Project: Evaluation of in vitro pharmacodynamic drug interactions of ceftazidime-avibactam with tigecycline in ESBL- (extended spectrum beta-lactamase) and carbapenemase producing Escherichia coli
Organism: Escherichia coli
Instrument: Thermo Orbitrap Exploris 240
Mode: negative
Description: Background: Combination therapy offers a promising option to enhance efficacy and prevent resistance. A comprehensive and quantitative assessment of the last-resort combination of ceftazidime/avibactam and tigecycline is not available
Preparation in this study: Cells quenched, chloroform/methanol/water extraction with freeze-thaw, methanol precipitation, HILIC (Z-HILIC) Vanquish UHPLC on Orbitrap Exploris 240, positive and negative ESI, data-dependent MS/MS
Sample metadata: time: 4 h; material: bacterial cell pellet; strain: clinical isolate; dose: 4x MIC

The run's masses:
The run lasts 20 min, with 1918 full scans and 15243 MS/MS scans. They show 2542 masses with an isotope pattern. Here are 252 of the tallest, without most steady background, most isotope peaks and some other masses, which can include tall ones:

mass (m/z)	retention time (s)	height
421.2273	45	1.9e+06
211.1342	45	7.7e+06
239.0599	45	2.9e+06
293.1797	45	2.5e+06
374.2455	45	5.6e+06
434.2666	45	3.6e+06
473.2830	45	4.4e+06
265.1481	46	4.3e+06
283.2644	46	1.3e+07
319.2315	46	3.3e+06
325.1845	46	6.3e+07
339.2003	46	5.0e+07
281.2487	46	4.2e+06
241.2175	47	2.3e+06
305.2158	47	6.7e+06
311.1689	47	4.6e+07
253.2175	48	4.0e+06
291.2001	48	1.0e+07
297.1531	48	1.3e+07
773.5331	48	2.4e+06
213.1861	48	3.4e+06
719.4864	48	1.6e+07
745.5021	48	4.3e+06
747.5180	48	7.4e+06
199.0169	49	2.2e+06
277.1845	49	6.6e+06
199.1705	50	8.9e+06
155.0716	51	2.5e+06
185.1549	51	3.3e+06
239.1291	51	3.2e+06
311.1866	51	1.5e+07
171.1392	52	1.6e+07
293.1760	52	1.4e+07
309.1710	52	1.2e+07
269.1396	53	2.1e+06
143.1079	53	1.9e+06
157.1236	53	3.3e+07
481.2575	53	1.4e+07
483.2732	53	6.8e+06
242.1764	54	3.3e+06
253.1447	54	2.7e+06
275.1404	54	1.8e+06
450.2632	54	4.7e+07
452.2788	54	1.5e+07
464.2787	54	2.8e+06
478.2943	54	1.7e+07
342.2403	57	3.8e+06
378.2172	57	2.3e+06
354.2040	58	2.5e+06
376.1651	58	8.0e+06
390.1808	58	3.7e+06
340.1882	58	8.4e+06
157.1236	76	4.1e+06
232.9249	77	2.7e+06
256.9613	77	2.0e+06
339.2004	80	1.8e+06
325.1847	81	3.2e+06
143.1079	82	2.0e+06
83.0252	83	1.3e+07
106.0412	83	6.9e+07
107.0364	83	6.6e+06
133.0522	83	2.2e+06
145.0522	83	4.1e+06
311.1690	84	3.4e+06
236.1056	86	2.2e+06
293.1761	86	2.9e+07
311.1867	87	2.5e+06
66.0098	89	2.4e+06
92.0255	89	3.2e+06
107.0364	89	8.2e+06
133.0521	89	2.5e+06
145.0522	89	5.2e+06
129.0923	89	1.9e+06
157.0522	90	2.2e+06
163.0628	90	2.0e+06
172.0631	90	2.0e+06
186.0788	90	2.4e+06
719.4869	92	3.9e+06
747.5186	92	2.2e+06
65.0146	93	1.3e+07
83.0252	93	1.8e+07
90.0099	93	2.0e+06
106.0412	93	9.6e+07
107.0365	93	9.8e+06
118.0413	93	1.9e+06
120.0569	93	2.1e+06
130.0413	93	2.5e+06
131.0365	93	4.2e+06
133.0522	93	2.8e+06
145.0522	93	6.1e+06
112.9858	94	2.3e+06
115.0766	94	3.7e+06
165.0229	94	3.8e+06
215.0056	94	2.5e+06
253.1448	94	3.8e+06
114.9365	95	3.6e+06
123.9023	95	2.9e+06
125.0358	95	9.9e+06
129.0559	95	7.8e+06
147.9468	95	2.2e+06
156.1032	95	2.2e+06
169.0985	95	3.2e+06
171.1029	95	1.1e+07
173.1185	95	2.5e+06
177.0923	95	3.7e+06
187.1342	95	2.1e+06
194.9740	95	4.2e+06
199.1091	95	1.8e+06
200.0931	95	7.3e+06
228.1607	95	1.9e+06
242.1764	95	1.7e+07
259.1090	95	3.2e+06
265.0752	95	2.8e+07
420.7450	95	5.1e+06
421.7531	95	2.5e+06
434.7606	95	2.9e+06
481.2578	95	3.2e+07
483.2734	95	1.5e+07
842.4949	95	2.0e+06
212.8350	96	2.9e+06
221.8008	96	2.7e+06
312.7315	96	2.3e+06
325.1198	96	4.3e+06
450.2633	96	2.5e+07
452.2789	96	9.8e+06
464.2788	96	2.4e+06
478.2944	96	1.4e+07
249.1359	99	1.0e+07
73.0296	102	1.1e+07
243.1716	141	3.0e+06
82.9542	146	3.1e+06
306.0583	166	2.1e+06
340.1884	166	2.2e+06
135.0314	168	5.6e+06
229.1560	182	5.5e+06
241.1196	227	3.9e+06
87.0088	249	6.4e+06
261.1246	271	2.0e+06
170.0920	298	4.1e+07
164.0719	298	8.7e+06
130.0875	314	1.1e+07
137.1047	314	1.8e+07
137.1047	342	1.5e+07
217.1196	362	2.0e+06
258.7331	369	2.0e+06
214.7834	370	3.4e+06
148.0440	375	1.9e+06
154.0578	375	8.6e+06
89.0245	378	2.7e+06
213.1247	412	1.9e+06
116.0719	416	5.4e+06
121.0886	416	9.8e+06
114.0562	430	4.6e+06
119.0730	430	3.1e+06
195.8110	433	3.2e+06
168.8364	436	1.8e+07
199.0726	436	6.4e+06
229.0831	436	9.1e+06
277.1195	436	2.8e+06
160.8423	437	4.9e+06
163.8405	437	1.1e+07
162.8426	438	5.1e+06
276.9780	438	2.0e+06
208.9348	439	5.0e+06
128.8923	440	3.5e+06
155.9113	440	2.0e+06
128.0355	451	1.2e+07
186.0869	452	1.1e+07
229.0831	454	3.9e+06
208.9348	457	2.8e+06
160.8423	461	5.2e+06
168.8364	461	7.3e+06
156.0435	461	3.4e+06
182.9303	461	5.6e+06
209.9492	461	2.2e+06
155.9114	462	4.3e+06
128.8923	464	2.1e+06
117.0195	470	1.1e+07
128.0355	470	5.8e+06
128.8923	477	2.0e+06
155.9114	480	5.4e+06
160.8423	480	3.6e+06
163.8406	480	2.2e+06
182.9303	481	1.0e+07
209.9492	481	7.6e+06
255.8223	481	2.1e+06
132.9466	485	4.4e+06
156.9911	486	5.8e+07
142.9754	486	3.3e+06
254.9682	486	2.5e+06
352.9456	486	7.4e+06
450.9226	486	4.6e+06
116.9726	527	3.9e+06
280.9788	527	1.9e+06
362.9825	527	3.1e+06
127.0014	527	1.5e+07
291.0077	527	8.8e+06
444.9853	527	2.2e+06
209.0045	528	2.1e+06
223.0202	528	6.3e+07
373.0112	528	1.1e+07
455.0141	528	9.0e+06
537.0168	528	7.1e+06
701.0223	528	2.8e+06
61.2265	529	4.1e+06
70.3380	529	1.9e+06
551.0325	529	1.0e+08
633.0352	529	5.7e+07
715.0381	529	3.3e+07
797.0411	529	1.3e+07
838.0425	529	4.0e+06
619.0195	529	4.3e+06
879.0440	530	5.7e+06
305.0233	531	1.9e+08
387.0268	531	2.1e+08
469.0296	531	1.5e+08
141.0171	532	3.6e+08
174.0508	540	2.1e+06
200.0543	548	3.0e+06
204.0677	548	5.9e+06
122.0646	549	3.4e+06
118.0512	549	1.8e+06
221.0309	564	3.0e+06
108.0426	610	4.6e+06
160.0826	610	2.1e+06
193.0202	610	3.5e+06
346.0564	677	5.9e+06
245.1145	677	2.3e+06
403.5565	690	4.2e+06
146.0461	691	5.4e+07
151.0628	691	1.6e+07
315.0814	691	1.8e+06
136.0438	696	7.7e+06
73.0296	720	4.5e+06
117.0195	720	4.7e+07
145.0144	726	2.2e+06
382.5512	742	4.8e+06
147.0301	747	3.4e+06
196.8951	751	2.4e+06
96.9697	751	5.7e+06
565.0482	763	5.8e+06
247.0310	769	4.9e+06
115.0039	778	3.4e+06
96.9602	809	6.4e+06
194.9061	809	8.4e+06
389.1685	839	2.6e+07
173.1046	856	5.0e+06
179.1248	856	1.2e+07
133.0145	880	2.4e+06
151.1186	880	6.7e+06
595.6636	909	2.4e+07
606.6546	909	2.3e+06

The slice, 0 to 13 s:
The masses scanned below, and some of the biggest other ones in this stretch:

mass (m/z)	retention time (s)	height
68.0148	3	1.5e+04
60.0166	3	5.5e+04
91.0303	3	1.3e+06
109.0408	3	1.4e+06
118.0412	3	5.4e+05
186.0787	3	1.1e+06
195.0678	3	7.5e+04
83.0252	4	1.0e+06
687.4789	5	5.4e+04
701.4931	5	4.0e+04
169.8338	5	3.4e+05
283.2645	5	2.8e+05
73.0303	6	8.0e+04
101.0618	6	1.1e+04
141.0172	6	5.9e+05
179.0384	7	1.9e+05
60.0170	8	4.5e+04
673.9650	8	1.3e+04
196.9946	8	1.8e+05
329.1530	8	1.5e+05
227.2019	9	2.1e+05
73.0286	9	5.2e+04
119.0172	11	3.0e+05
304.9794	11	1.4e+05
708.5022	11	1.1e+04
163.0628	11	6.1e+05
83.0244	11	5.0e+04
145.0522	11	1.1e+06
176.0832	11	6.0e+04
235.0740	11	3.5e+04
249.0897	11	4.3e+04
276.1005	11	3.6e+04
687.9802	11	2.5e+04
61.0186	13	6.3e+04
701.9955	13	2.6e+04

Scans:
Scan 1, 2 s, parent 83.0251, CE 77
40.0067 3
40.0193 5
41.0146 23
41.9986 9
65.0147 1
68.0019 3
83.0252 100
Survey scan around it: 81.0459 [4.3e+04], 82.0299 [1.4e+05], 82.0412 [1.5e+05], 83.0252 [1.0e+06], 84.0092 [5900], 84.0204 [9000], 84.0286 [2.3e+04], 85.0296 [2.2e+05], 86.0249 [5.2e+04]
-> The ion is C3H3N2O-.
Peaks: 83.0252 C3H3N2O- precursor; 68.0019 C2N2O-•; 65.0147 C3HN2- loss of H2O; 41.9986 CNO- loss of C2H3N; 40.0193 C2H2N- loss of HNCO

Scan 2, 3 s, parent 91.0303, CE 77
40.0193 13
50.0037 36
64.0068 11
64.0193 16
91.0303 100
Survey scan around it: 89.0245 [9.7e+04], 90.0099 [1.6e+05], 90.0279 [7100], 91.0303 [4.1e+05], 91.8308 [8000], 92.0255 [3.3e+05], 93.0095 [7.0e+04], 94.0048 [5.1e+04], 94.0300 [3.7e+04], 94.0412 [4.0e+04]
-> The ion is C5H3N2-.
Peaks: 91.0303 C5H3N2- precursor; 64.0193 C4H2N- loss of HCN; 64.0068 C3N2-•; 50.0037 C3N- loss of C2H3N

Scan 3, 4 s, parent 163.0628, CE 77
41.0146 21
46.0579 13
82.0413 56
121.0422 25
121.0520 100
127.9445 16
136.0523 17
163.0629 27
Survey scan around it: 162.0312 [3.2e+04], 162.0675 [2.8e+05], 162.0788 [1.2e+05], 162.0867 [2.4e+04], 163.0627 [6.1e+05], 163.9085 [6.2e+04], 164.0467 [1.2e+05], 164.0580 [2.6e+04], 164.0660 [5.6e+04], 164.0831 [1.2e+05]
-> The ion is C7H7N4O-.
Peaks: 163.0629 C7H7N4O- precursor; 136.0523 C6H6N3O- loss of HCN; 121.0520 C5H5N4- loss of C2H2O; 82.0413 C3H4N3- loss of C4H3NO

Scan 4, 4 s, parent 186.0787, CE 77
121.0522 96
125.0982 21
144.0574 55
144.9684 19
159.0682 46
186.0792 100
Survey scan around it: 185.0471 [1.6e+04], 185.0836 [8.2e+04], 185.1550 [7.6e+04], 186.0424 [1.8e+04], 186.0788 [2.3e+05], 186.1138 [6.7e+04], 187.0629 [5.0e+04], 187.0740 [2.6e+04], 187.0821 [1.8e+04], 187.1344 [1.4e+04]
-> The ion is C9H8N5-.
Peaks: 186.0792 C9H8N5- precursor; 159.0682 C8H7N4- loss of HCN; 144.0574 C8H6N3- loss of CH2N2; 121.0522 C5H5N4- loss of C4H3N

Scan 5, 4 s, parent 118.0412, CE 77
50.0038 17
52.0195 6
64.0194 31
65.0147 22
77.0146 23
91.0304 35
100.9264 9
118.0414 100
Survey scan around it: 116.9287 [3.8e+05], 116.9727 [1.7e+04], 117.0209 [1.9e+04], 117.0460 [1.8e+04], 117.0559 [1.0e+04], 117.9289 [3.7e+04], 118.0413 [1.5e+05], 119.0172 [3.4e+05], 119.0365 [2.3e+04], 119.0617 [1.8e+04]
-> The ion is C6H4N3-.
Peaks: 118.0414 C6H4N3- precursor; 91.0304 C5H3N2- loss of HCN; 77.0146 C4HN2- loss of C2H3N; 65.0147 C3HN2- loss of C3H3N; 64.0194 C4H2N- loss of C2H2N2; 52.0195 C3H2N- loss of C3H2N2; 50.0038 C3N- loss of C3H4N2

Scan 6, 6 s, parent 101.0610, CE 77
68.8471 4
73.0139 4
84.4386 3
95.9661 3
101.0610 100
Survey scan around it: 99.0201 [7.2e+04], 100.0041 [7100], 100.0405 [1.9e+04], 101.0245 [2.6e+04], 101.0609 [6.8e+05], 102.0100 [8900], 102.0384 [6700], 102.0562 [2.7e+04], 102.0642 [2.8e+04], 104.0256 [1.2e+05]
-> The ion is C5H9O2-. A better scan would help confirm this.

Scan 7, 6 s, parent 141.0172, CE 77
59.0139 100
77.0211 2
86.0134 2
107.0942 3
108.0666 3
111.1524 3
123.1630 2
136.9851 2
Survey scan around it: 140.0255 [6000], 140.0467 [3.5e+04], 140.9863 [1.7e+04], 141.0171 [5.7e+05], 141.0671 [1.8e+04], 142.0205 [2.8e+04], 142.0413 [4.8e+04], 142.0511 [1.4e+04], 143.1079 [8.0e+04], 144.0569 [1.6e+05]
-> Best ion formula, uncertain: C4H6NaO4-. Another ion of the same compound would help confirm this.
Peaks: 59.0139 C2H3O2- loss of C2H3NaO2

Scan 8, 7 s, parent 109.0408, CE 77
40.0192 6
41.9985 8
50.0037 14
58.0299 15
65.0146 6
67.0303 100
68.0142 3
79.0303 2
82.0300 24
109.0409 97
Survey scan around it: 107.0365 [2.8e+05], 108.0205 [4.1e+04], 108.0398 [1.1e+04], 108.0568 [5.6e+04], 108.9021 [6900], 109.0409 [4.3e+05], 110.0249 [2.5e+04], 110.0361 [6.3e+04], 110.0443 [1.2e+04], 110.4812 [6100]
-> Likely formula C5H6N2O ([M-H]-, ion C5H5N2O-).
Structure candidates for C5H6N2O [M-H]-, most likely first: N-[(Z)-2-cyanoethenyl]acetamide, CC(=O)NC=CC#N: 31%; N-(1-cyanoethenyl)acetamide, C=C(C#N)NC(C)=O: 8%; other: 61%
Peaks: 109.0409 C5H5N2O- precursor; 82.0300 C4H4NO- loss of HCN; 67.0303 C3H3N2- loss of C2H2O; 65.0146 C3HN2- loss of C2H4O; 50.0037 C3N- loss of C2H5NO; 41.9985 CNO- loss of C4H5N; 40.0192 C2H2N- loss of C3H3NO

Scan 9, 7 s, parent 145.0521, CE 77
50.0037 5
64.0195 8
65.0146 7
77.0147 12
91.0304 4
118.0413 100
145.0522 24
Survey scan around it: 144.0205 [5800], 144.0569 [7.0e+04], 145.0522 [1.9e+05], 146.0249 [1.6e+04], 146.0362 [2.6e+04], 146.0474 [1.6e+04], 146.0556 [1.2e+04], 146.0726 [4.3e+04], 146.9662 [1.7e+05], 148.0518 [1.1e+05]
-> Likely formula C7H6N4 ([M-H]-, ion C7H5N4-). A better scan would help confirm this.
Peaks: 145.0522 C7H5N4- precursor; 118.0413 C6H4N3- loss of HCN; 91.0304 C5H3N2- loss of C2H2N2; 77.0147 C4HN2- loss of C3H4N2; 65.0146 C3HN2- loss of C4H4N2; 64.0195 C4H2N- loss of C3H3N3; 50.0037 C3N- loss of C4H5N3

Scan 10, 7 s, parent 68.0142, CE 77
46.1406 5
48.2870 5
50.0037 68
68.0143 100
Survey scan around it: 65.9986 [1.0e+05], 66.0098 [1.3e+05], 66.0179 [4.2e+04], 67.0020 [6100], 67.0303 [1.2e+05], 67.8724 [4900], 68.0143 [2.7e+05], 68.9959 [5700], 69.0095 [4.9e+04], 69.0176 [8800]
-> Likely formula C3H3NO ([M-H]-, ion C3H2NO-). A better scan would help confirm this.
Peaks: 68.0143 C3H2NO- precursor; 50.0037 C3N- loss of H2O

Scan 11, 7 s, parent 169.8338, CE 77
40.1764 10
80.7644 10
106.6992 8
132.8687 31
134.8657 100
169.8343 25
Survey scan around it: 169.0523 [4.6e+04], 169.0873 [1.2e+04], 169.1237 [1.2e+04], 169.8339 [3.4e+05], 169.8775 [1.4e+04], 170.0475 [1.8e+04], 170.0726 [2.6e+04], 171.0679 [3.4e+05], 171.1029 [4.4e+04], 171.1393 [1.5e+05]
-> Reads as inorganic or metal-containing ion. A better scan would help confirm this.

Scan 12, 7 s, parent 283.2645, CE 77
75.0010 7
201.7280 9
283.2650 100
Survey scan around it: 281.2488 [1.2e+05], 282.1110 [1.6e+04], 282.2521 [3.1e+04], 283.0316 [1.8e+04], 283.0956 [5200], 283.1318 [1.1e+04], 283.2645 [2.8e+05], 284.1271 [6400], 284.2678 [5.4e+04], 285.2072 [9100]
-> The ion is C18H35O2-. A better scan would help confirm this.

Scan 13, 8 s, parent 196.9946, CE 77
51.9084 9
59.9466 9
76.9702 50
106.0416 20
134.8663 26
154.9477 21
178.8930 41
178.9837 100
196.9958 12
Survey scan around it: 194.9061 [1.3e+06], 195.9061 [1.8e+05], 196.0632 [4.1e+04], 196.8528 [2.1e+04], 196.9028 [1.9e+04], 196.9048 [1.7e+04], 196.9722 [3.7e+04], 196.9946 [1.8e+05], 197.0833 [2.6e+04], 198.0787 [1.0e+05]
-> Reads as inorganic or metal-containing ion. A better scan would help confirm this.

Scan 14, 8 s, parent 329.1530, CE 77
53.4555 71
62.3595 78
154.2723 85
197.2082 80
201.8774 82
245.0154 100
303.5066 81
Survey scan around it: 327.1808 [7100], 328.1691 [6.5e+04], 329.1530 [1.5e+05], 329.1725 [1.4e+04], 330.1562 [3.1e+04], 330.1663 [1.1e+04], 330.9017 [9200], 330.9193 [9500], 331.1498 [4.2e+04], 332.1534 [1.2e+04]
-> The ion is C17H26ClO4-. Another ion of the same compound would help confirm this. Much of the strong signal is not assigned to this ion.

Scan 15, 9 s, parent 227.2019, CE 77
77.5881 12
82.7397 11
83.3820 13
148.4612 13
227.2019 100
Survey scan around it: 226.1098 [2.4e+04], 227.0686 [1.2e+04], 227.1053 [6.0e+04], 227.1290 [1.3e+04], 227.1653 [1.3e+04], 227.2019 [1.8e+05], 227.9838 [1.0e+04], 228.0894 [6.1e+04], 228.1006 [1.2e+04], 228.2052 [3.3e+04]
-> The ion is C14H27O2-. A better scan would help confirm this.

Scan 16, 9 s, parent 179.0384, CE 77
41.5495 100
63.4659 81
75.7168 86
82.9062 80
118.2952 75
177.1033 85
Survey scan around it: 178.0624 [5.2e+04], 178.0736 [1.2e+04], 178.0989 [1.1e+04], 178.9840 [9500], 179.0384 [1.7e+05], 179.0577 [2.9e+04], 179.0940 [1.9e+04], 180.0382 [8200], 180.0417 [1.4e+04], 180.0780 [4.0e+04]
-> Best ion formula, uncertain: C6H11O4S-. A better scan would help confirm this. Much of the strong signal is not assigned to this ion.

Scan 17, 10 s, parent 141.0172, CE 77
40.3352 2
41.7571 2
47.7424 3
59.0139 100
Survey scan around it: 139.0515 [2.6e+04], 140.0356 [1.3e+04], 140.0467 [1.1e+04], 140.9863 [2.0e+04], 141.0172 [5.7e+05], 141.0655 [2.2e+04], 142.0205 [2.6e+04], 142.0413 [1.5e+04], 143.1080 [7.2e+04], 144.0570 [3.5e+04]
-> Best ion formula, uncertain: C4H6NaO4-. Another ion of the same compound would help confirm this.
Peaks: 59.0139 C2H3O2- loss of C2H3NaO2

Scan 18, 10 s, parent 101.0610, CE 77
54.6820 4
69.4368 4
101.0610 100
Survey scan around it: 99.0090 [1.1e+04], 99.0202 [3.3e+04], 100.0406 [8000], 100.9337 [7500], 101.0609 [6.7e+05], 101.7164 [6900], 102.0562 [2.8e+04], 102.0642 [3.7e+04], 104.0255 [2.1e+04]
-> The ion is C5H9O2-. A better scan would help confirm this.

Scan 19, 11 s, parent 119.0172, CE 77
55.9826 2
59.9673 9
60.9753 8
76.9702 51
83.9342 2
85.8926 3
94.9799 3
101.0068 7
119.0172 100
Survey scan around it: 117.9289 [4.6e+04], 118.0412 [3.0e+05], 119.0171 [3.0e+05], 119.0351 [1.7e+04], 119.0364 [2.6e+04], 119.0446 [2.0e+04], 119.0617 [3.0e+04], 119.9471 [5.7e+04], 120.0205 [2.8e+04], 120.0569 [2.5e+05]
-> Best ion formula, uncertain: C4H7O2S-. Class: Sulfonyls.
Peaks: 119.0172 C4H7O2S- precursor; 101.0068 C4H5OS- loss of H2O; 76.9702 CHO2S- loss of C3H6; 60.9753 CHOS- loss of C3H6O

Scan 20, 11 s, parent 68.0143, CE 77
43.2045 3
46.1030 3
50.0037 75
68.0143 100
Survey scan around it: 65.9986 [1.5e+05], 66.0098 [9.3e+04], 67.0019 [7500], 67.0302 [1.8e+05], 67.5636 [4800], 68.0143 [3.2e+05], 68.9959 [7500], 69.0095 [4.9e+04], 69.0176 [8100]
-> Likely formula C3H3NO ([M-H]-, ion C3H2NO-). A better scan would help confirm this.
Peaks: 68.0143 C3H2NO- precursor; 50.0037 C3N- loss of H2O

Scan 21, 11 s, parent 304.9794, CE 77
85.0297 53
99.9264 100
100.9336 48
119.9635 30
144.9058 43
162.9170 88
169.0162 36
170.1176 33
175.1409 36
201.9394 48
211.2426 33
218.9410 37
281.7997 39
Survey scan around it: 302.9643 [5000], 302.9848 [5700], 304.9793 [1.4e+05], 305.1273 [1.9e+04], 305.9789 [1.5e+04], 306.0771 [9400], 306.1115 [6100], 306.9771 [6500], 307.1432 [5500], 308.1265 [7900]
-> Reads as inorganic or metal-containing ion.

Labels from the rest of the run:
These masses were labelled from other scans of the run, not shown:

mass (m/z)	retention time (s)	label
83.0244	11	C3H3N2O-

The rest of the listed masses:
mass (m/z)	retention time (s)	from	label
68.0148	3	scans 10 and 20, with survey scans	probably an isotope peak of 66.0098, and not the ion that its scan alone suggests
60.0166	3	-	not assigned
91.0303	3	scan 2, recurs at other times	C5H3N2- (perhaps background, or a peak's tail)
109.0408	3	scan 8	probably C5H6N2O [M-H]-
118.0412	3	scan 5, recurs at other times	C6H4N3- (perhaps background, or a peak's tail)
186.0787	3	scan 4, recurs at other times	C9H8N5- (perhaps background, or a peak's tail)
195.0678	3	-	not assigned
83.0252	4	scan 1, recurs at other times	C3H3N2O- (perhaps background, or a peak's tail)
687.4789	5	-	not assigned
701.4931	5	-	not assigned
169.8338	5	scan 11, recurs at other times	probably an inorganic or metal-containing ion (perhaps background, or a peak's tail)
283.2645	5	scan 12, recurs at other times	probably C18H35O2- (perhaps background, or a peak's tail)
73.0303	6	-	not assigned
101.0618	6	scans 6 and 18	probably C5H9O2-
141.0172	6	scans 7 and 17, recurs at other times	tentatively C4H6NaO4- (perhaps background, or a peak's tail)
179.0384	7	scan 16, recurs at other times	tentatively C6H11O4S- (the spectrum may be mixed) (perhaps background, or a peak's tail)
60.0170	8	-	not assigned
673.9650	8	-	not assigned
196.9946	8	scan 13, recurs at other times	probably an inorganic or metal-containing ion (perhaps background, or a peak's tail)
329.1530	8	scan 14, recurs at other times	probably C17H26ClO4- (the spectrum may be mixed) (perhaps background, or a peak's tail)
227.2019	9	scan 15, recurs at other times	probably C14H27O2- (perhaps background, or a peak's tail)
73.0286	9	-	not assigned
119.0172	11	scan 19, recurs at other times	tentatively C4H7O2S- (perhaps background, or a peak's tail)
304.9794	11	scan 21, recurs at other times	probably an inorganic or metal-containing ion (perhaps background, or a peak's tail)
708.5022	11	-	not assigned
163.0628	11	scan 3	C7H7N4O-
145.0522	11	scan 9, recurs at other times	probably C7H6N4 [M-H]- (perhaps background, or a peak's tail)
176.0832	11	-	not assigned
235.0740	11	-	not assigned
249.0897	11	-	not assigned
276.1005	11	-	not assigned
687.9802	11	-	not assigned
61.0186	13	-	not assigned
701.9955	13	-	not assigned